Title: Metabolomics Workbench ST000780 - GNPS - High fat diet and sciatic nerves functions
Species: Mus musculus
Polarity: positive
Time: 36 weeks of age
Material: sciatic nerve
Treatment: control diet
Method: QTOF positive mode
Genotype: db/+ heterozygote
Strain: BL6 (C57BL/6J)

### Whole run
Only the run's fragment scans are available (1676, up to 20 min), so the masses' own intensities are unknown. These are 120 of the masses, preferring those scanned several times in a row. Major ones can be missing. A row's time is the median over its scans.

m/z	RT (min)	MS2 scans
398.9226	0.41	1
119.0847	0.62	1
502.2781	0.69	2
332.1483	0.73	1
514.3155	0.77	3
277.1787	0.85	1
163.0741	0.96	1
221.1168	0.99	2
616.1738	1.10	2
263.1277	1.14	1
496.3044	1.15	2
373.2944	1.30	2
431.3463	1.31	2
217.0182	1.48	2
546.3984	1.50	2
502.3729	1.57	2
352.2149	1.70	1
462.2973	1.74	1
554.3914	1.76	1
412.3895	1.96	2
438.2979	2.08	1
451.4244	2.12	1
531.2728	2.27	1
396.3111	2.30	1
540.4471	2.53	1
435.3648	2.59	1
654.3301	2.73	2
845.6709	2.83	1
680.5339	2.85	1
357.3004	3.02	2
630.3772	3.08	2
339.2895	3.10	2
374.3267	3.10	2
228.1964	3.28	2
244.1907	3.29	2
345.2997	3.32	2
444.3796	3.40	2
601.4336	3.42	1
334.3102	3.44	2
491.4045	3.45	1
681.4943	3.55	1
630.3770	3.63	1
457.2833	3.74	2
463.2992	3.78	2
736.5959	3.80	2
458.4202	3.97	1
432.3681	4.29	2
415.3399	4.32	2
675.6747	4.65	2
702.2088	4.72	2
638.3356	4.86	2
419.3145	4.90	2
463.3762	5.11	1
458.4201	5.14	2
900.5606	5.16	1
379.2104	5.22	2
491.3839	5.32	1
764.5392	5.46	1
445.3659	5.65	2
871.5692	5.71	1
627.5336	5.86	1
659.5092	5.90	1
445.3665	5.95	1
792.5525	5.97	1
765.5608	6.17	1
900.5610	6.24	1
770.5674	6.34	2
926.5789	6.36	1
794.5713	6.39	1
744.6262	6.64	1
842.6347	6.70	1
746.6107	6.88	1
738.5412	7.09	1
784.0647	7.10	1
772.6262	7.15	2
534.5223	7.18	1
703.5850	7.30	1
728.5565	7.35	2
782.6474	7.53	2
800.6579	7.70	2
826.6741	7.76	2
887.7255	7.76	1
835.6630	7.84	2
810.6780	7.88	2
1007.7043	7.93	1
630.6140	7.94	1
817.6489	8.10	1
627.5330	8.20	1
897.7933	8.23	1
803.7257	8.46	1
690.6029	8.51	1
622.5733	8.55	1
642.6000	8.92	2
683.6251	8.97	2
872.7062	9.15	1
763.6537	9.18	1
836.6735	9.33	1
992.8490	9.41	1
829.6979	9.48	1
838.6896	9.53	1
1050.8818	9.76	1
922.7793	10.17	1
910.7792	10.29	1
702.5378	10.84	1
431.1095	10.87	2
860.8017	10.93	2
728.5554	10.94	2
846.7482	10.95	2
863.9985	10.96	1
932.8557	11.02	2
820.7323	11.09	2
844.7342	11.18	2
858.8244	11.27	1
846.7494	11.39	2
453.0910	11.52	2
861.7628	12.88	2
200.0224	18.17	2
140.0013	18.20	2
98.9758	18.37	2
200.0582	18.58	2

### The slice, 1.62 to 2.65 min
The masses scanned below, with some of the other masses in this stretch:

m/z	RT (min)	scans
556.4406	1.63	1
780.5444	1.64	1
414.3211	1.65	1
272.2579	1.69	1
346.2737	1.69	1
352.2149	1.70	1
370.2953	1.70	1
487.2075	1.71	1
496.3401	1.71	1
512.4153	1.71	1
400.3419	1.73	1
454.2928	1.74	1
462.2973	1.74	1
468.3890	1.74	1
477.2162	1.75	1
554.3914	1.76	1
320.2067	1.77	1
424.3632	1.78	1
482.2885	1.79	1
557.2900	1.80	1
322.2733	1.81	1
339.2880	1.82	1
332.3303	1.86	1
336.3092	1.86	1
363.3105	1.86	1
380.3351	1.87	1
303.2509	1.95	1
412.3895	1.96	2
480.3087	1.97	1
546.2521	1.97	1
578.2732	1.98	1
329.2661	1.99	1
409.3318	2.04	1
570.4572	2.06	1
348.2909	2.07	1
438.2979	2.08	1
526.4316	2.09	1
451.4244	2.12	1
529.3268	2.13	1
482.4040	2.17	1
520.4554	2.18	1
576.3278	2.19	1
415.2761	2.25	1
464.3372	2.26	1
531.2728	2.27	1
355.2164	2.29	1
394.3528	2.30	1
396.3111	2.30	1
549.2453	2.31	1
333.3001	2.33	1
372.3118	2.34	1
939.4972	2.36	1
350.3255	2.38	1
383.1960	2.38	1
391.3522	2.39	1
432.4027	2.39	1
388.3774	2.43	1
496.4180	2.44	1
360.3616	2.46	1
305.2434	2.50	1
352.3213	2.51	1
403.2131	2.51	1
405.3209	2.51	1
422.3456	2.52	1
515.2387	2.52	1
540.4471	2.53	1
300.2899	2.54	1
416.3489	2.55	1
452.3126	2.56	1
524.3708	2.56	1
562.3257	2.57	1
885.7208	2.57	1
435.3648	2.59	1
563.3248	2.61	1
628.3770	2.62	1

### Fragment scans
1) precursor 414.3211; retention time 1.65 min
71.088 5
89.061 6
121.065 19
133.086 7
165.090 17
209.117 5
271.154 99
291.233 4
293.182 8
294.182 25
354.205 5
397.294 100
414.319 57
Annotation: Likely formula C23H40O5 ([M+NH4]+, ion C23H44NO5+).
Peak formulas, by exact mass:
  121.065 C8H9O+
  165.090 C10H13O2+
  209.117 C12H17O3+
  271.154 C14H23O5+
  397.294 C23H41O5+
  414.319 precursor

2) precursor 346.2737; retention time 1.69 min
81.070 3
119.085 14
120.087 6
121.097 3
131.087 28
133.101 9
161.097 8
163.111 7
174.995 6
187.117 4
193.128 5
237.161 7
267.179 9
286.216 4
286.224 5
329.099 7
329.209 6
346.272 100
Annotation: Ion formula C22H36NO2+; adduct and structure open.
Peak formulas, by exact mass:
  81.070 C6H9+
  119.085 C9H11+
  131.087 C10H11+
  133.101 C10H13+
  161.097 C11H13O+
  163.111 C11H15O+
  286.216 C19H28NO+
  346.272 precursor

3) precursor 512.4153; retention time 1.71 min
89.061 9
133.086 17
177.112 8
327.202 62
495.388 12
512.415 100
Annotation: Likely formula C26H54O8 ([M+NH4]+, ion C26H58NO8+). Likely class: Organooxygen compounds.
Peak formulas, by exact mass:
  89.061 C4H9O2+
  133.086 C6H13O3+
  177.112 C8H17O4+
  327.202 C14H31O8+
  495.388 C26H55O8+
  512.415 precursor
Ranked candidates for C26H54O8 [M+NH4]+:
  Dodecylheptaglycol, CCCCCCCCCCCCOCCOCCOCCOCCOCCOCCOCCO 0.18
  CCCCCCCCCCC(C)OCCOCCOCCOCCOCCOCCOCCO (in silico) 0.07
  CCCCCCCC(CCCC)OCCOCCOCCOCCOCCOCCOCCO 0.06
  not listed 0.69

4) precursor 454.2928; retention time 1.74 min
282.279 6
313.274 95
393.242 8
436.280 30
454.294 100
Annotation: Level 3: LPE 16:0 | C21H44NO7P | [M+H]+.
Peak formulas, by exact mass:
  282.279 C18H36NO+
  313.274 C19H37O3+
  393.242 C19H38O6P+
  436.280 C21H43NO6P+
  454.294 precursor

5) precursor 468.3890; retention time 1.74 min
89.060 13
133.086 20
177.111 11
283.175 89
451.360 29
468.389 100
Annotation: Likely formula C24H50O7 ([M+NH4]+, ion C24H54NO7+). Likely class: Organooxygen compounds.
Peak formulas, by exact mass:
  283.175 C12H27O7+
  451.360 C24H51O7+
  468.389 precursor
Ranked candidates for C24H50O7 [M+NH4]+:
  Hexaethylene glycol monododecyl ether, CCCCCCCCCCCCOCCOCCOCCOCCOCCOCCO 0.45
  CCCCCCCCCCC(C)OCCOCCOCCOCCOCCOCCO (in silico) 0.04
  CCCCCCCC(CCCC)OCCOCCOCCOCCOCCOCCO 0.03
  not listed 0.48

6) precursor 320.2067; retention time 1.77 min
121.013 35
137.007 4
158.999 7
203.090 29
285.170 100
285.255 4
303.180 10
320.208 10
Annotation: Neutral losses: H2O + NH3 to 285.170. No confident formula. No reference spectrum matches.

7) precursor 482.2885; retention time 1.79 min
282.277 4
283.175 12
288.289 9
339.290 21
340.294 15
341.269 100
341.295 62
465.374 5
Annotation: Best ion formula, uncertain: C22H45NO8P+. This scan alone may not settle the call.
Peak formulas, by exact mass:
  288.289 C17H38NO2+
  339.290 C21H39O3+
  341.269 C20H37O4+

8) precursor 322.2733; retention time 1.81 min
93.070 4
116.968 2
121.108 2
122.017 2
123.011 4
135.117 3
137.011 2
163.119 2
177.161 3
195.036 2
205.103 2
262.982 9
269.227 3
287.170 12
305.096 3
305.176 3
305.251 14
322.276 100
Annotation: Ion formula C20H36NO2+; adduct and structure open.

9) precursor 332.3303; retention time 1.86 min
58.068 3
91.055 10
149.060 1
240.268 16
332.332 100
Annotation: [M]+ of C23H42N: Benzyl-dimethyl-tetradecylammonium, CCCCCCCCCCCCCC[N+](C)(C)Cc1ccccc1, or an isomer much like it. Likely class: Benzene and substituted derivatives.
Peak formulas, by exact mass:
  91.055 C7H7+
  240.268 C16H34N+
  332.332 precursor

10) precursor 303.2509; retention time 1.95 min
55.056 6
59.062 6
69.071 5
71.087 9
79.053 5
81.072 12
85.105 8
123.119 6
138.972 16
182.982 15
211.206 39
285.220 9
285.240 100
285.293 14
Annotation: Tentatively the lipid MG 14:0 (C17H34O4, [M+H]+).
Peak formulas, by exact mass:
  79.053 C6H7+
  211.206 C14H27O+
  285.240 C17H33O3+

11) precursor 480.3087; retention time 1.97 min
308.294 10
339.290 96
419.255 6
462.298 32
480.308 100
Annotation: [M+H]+ of LPE 18:1, C23H46NO7P (rule-based lipid annotation).
Peak formulas, by exact mass:
  308.294 C20H38NO+
  339.290 C21H39O3+
  419.255 C21H40O6P+
  462.298 C23H45NO6P+
  480.308 precursor

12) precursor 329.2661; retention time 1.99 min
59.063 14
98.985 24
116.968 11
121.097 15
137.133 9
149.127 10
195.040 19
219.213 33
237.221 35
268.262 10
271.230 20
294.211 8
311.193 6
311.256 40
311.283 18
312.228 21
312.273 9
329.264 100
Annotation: Neutral losses: H2O to 311.256. No confident formula. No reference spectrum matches.

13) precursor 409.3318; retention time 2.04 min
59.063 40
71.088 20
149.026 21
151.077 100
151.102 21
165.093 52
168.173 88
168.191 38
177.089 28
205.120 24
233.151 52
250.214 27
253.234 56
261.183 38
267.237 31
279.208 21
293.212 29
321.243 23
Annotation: No confident formula. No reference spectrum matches.

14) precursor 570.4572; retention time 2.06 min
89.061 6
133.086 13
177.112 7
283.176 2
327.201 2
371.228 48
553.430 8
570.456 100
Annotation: Likely formula C29H60O9 ([M+NH4]+, ion C29H64NO9+). Likely class: Organooxygen compounds.
Peak formulas, by exact mass:
  89.061 C4H9O2+
  133.086 C6H13O3+
  177.112 C8H17O4+
  283.176 C12H27O7+
  327.201 C14H31O8+
  371.228 C16H35O9+
  553.430 C29H61O9+
  570.456 precursor
Ranked candidates for C29H60O9 [M+NH4]+:
  CCCCCCCCCCCC(C)OCCOCCOCCOCCOCCOCCOCCOCCO 0.23
  CCCCCCCCCCCCCOCCOCCOCCOCCOCCOCCOCCOCCO 0.06
  CCCCCCC(CCCCCC)OCCOCCOCCOCCOCCOCCOCCOCCO (in silico) 0.03
  not listed 0.68

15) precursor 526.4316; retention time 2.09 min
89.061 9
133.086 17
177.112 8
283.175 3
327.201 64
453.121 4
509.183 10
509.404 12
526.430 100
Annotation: Likely formula C27H56O8 ([M+NH4]+, ion C27H60NO8+). Likely class: Organooxygen compounds.
Peak formulas, by exact mass:
  283.175 C12H27O7+
  327.201 C14H31O8+
  509.404 C27H57O8+
  526.430 precursor

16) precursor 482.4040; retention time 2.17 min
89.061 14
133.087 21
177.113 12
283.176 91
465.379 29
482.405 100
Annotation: Likely formula C25H52O7 ([M+NH4]+, ion C25H56NO7+). Likely class: Organooxygen compounds.
Peak formulas, by exact mass:
  283.176 C12H27O7+
  465.379 C25H53O7+
  482.405 precursor
Ranked candidates for C25H52O7 [M+NH4]+:
  CCCCCCCCCCCCCOCCOCCOCCOCCOCCOCCO 0.20
  CCCCCCCCCCCC(C)OCCOCCOCCOCCOCCOCCO (in silico) 0.10
  not listed 0.70

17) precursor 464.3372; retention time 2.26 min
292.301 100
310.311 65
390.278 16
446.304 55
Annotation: Ranked ion formulas (unconfirmed): C27H46NO5+ 0.29. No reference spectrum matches.

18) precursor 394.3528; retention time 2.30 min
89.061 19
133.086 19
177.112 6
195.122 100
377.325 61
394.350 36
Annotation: Likely formula C21H44O5 ([M+NH4]+, ion C21H48NO5+). Likely class: Organooxygen compounds.
Peak formulas, by exact mass:
  195.122 C8H19O5+
  377.325 C21H45O5+
  394.350 precursor
Ranked candidates for C21H44O5 [M+NH4]+:
  2-[2-[2-(2-tridecoxyethoxy)ethoxy]ethoxy]ethanol, CCCCCCCCCCCCCOCCOCCOCCOCCO 0.26
  2-[2-[2-[2-(11-methyldodecoxy)ethoxy]ethoxy]ethoxy]ethanol, CC(C)CCCCCCCCCCOCCOCCOCCOCCO 0.03
  not listed 0.71

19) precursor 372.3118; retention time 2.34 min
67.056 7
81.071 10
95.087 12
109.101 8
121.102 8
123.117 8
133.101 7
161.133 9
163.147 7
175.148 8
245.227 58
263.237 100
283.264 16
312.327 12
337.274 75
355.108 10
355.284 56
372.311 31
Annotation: [M+NH4]+ of MG 18:2, C21H38O4.
Peak formulas, by exact mass:
  109.101 C8H13+
  121.102 C9H13+
  123.117 C9H15+
  133.101 C10H13+
  161.133 C12H17+
  163.147 C12H19+
  175.148 C13H19+
  245.227 C18H29+
  263.237 C18H31O+
  283.264 C18H35O2+
  337.274 C21H37O3+
  355.284 C21H39O4+
  372.311 precursor

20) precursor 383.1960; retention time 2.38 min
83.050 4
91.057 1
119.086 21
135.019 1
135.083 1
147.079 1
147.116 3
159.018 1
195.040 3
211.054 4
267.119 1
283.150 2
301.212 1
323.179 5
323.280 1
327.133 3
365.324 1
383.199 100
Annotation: Neutral losses: C4H8 to 327.133. Fragments with one fitting formula: 147.116 C11H15+, 119.086 C9H11+, 83.050 C5H7O+. No confident formula. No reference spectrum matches.

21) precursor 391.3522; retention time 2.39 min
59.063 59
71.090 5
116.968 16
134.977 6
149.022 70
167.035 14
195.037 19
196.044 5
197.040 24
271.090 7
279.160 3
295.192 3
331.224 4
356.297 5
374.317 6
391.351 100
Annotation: Ion formula C21H47N2O4+; adduct and structure open. Another ion of the same compound would help confirm this.

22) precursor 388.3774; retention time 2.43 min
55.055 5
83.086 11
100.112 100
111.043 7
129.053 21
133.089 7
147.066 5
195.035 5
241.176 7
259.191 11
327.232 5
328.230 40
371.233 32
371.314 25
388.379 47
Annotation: Best ion formula, uncertain: C23H50NO3+.

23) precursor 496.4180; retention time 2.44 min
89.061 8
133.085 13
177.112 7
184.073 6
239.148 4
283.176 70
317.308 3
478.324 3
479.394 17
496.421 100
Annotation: Likely formula C26H54O7 ([M+NH4]+, ion C26H58NO7+). Likely class: Organooxygen compounds.
Peak formulas, by exact mass:
  239.148 C10H23O6+
  283.176 C12H27O7+
  479.394 C26H55O7+
  496.421 precursor

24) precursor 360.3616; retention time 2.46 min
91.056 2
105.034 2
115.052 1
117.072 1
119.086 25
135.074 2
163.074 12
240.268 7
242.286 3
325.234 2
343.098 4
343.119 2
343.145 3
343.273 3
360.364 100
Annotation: Likely formula C25H46N ([M]+, ion C25H46N+). Likely class: Benzene and substituted derivatives. This scan alone may not settle the call.
Peak formulas, by exact mass:
  119.086 C9H11+
  240.268 C16H34N+
  360.364 precursor
Ranked candidates for C25H46N [M]+:
  (4-ethylphenyl)methyl-dimethyl-tetradecylazanium, CCCCCCCCCCCCCC[N+](C)(C)Cc1ccc(CC)cc1 0.40
  not listed 0.60

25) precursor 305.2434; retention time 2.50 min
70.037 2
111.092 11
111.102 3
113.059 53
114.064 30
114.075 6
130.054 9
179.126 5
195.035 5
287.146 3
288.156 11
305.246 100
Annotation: Best ion formula, uncertain: C18H34NaO2+. Another ion of the same compound would help confirm this.

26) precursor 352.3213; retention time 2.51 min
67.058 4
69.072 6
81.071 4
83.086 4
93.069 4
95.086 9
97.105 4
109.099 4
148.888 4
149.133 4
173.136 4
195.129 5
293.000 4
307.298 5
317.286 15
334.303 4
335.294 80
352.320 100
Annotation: Ion formula C22H42NO2+; adduct and structure open.
Peak formulas, by exact mass:
  81.071 C6H9+
  83.086 C6H11+
  93.069 C7H9+
  95.086 C7H11+
  149.133 C11H17+
  307.298 C21H39O+
  317.286 C22H37O+
  335.294 C22H39O2+
  352.320 precursor

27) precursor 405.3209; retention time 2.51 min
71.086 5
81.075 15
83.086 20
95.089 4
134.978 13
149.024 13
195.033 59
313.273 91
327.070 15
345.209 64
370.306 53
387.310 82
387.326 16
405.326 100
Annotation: Fragments with one fitting formula: 83.086 C6H11+, 71.086 C5H11+. No confident formula. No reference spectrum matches.

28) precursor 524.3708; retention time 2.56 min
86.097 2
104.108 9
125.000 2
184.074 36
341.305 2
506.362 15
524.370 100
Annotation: Fragments are those of a lysophosphatidylcholine. Mass fits LPC 18:0, C26H54NO7P, as [M+H]+.
Peak formulas, by exact mass:
  86.097 C5H12N+
  104.108 C5H14NO+
  125.000 C2H6O4P+
  184.074 C5H15NO4P+
  341.305 C21H41O3+
  506.362 C26H53NO6P+
  524.370 precursor

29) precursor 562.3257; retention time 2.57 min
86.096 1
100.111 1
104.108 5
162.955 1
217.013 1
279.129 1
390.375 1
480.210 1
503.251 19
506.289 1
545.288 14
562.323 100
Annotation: Appears at about the same time as scan 28, and the two masses fit one molecule, C26H54NO7P, as [M+H]+ there and [M+K]+ here. Likely the lipid LPC 18:0 (C26H54NO7P, [M+K]+). Another ion of the same compound would help confirm this.
Peak formulas, by exact mass:
  86.096 C5H12N+
  100.111 C6H14N+
  162.955 C2H5KO4P+
  503.251 C23H45KO7P+
  562.323 precursor

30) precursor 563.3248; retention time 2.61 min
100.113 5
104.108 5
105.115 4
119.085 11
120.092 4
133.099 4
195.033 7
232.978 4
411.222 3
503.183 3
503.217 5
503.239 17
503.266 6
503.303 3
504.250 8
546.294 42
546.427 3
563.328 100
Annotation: Fragments with one fitting formula: 104.108 C5H14NO+, 100.113 C6H14N+. No confident formula. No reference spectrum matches.

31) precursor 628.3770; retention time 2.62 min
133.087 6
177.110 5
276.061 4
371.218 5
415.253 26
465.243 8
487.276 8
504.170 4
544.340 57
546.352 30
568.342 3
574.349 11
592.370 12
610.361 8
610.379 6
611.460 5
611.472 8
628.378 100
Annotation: Neutral losses: 3 H2O to 574.349. Fragments with one fitting formula: 133.087 C6H13O3+. No confident formula. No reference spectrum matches.

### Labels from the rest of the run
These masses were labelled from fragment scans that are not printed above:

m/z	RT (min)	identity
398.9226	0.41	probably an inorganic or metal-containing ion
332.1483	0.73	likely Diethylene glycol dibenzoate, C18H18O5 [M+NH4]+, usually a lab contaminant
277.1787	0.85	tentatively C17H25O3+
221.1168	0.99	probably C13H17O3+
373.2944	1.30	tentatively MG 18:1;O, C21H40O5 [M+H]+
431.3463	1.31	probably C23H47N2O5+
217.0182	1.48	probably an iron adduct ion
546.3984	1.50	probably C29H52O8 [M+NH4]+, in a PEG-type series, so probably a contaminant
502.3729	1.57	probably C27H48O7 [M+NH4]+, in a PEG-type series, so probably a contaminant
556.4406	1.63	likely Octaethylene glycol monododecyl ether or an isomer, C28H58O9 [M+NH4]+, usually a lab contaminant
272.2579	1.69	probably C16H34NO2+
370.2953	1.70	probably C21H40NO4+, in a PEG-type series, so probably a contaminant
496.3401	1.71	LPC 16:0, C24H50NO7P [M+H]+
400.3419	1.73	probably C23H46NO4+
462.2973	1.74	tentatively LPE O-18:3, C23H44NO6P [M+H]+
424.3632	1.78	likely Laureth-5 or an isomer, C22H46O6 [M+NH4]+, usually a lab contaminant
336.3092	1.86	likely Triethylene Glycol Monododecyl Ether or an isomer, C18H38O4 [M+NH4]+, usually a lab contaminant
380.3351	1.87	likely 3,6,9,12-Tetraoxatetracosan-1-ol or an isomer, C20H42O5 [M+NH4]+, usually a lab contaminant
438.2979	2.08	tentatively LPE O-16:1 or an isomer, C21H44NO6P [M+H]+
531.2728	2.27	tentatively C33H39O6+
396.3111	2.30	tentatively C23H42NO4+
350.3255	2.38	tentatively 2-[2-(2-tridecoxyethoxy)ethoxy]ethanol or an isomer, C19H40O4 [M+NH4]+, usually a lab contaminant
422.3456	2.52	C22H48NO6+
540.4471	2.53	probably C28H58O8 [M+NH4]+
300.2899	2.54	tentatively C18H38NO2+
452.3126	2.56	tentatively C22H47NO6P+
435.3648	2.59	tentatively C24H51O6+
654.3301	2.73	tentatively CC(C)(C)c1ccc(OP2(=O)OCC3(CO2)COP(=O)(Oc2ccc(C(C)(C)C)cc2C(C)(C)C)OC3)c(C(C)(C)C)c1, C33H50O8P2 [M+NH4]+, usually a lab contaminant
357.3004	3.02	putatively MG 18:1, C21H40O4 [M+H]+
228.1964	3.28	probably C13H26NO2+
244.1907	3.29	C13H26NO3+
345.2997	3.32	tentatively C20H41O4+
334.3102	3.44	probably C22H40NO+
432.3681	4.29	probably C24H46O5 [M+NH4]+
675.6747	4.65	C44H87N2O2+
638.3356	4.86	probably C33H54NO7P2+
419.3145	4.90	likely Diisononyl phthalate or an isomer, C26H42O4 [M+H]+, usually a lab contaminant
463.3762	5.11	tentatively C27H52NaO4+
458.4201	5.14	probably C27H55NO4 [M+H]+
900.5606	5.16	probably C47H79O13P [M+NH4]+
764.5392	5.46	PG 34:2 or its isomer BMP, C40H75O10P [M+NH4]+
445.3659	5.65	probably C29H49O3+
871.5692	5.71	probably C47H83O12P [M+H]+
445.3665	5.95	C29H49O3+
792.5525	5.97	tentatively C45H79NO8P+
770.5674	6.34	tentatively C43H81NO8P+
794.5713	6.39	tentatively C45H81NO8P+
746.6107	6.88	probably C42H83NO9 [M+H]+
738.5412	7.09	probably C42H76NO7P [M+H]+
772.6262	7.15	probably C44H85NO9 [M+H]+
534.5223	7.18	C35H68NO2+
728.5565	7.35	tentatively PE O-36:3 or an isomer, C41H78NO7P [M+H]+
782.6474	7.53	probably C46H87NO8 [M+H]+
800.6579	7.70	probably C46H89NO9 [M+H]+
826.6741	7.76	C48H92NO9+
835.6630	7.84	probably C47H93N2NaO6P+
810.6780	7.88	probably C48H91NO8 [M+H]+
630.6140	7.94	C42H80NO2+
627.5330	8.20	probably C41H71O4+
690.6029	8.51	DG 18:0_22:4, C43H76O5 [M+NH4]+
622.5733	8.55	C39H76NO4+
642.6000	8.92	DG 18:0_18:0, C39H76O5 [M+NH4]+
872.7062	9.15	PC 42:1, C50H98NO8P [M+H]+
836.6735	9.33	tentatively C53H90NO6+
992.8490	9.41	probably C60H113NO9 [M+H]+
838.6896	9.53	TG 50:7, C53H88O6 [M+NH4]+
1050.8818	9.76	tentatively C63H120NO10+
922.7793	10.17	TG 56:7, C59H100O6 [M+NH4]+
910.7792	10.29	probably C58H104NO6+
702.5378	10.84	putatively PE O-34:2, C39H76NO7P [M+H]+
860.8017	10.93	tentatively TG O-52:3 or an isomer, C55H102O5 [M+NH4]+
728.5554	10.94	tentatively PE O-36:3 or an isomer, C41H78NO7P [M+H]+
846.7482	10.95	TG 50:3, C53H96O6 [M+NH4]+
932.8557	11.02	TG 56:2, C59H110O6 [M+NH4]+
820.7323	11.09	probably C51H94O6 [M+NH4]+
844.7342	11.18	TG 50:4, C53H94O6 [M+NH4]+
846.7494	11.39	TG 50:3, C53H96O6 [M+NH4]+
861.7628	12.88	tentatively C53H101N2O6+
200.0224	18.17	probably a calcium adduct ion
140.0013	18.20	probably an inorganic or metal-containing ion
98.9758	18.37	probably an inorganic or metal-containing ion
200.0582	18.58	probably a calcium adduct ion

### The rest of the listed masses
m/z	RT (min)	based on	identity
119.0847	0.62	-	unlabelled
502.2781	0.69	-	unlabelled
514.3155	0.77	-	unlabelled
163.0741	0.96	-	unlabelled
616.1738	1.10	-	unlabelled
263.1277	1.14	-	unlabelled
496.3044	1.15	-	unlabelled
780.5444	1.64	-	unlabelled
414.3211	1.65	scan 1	probably C23H40O5 [M+NH4]+, in a PEG-type series, so probably a contaminant
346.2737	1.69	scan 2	C22H36NO2+
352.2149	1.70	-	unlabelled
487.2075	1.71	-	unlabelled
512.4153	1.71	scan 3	probably C26H54O8 [M+NH4]+, in a PEG-type series, so probably a contaminant
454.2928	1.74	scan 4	LPE 16:0, C21H44NO7P [M+H]+
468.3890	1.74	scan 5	probably C24H50O7 [M+NH4]+, in a PEG-type series, so probably a contaminant
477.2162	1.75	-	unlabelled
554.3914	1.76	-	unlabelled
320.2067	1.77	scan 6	unlabelled
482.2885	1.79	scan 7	tentatively C22H45NO8P+
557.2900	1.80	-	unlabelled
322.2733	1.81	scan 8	probably C20H36NO2+
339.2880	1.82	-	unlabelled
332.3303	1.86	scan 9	Benzyl-dimethyl-tetradecylammonium or an isomer, C23H42N [M]+, usually a lab contaminant
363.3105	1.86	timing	probably [M+H]+ of the molecule that gives 380.3351 (likely 3,6,9,12-Tetraoxatetracosan-1-ol or an isomer), usually a lab contaminant
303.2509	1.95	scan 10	tentatively MG 14:0, C17H34O4 [M+H]+
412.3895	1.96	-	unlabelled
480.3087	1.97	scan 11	LPE 18:1, C23H46NO7P [M+H]+
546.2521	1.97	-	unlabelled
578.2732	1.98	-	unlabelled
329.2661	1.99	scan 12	unlabelled
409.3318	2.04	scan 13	unlabelled
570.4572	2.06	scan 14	probably C29H60O9 [M+NH4]+
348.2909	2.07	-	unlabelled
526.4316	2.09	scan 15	probably C27H56O8 [M+NH4]+
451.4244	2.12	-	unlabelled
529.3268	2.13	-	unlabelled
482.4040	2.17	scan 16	probably C25H52O7 [M+NH4]+
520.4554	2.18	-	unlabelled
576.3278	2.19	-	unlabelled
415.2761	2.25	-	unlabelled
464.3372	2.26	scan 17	unlabelled
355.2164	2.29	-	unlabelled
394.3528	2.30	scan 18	probably C21H44O5 [M+NH4]+
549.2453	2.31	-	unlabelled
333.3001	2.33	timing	probably [M+H]+ of the molecule that gives 350.3255 (tentatively 2-[2-(2-tridecoxyethoxy)ethoxy]ethanol or an isomer), usually a lab contaminant
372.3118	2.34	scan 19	MG 18:2, C21H38O4 [M+NH4]+
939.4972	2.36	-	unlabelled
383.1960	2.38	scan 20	unlabelled
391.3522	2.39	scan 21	probably C21H47N2O4+
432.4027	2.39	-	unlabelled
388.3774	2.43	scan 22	tentatively C23H50NO3+
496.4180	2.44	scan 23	probably C26H54O7 [M+NH4]+
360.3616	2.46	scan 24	probably C25H46N [M]+
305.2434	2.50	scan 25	tentatively C18H34NaO2+
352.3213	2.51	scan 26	C22H42NO2+
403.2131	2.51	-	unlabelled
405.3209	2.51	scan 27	unlabelled
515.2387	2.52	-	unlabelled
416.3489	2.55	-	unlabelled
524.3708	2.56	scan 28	LPC 18:0, C26H54NO7P [M+H]+
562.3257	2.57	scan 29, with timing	probably [M+K]+ of the molecule that gives 524.3708 (LPC 18:0)
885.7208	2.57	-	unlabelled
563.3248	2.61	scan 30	unlabelled
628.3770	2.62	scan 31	unlabelled
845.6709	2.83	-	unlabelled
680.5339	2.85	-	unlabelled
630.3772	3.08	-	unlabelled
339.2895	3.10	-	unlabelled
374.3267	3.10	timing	probably [M+NH4]+ of the molecule that gives 357.3004 (putatively MG 18:1)
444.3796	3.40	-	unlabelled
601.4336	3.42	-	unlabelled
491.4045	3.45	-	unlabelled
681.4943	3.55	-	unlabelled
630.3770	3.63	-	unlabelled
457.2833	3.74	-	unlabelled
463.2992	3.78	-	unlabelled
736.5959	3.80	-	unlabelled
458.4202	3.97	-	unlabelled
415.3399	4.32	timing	probably [M+H]+ of the molecule that gives 432.3681 (C24H46O5)
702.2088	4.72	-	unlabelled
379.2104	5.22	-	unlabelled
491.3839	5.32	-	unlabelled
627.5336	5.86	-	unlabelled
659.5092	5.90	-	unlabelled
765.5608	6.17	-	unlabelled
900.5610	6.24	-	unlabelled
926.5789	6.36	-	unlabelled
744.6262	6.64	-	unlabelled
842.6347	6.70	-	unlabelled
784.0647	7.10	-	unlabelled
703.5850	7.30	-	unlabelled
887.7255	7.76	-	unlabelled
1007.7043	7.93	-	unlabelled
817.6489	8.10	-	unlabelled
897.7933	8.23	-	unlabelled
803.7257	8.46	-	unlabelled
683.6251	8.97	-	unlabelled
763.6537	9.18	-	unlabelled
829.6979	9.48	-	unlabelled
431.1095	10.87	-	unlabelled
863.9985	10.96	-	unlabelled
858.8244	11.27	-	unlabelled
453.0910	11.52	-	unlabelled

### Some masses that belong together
- At 1.87 min, 2 masses probably come from one molecule, likely 3,6,9,12-Tetraoxatetracosan-1-ol or an isomer (C20H42O5), usually a lab contaminant: 380.3351 [M+NH4]+ and 363.3105 [M+H]+.
- At 2.38 min, 2 masses probably come from one molecule, tentatively 2-[2-(2-tridecoxyethoxy)ethoxy]ethanol or an isomer (C19H40O4), usually a lab contaminant: 350.3255 [M+NH4]+ and 333.3001 [M+H]+.
- At 2.56 min, 2 masses probably come from one molecule, LPC 18:0 (C26H54NO7P): 524.3708 [M+H]+ and 562.3257 [M+K]+.
- At 3.02 min, 2 masses probably come from one molecule, putatively MG 18:1 (C21H40O4): 357.3004 [M+H]+ and 374.3267 [M+NH4]+.
- At 4.29 min, 2 masses probably come from one molecule, C24H46O5: 432.3681 [M+NH4]+ and 415.3399 [M+H]+.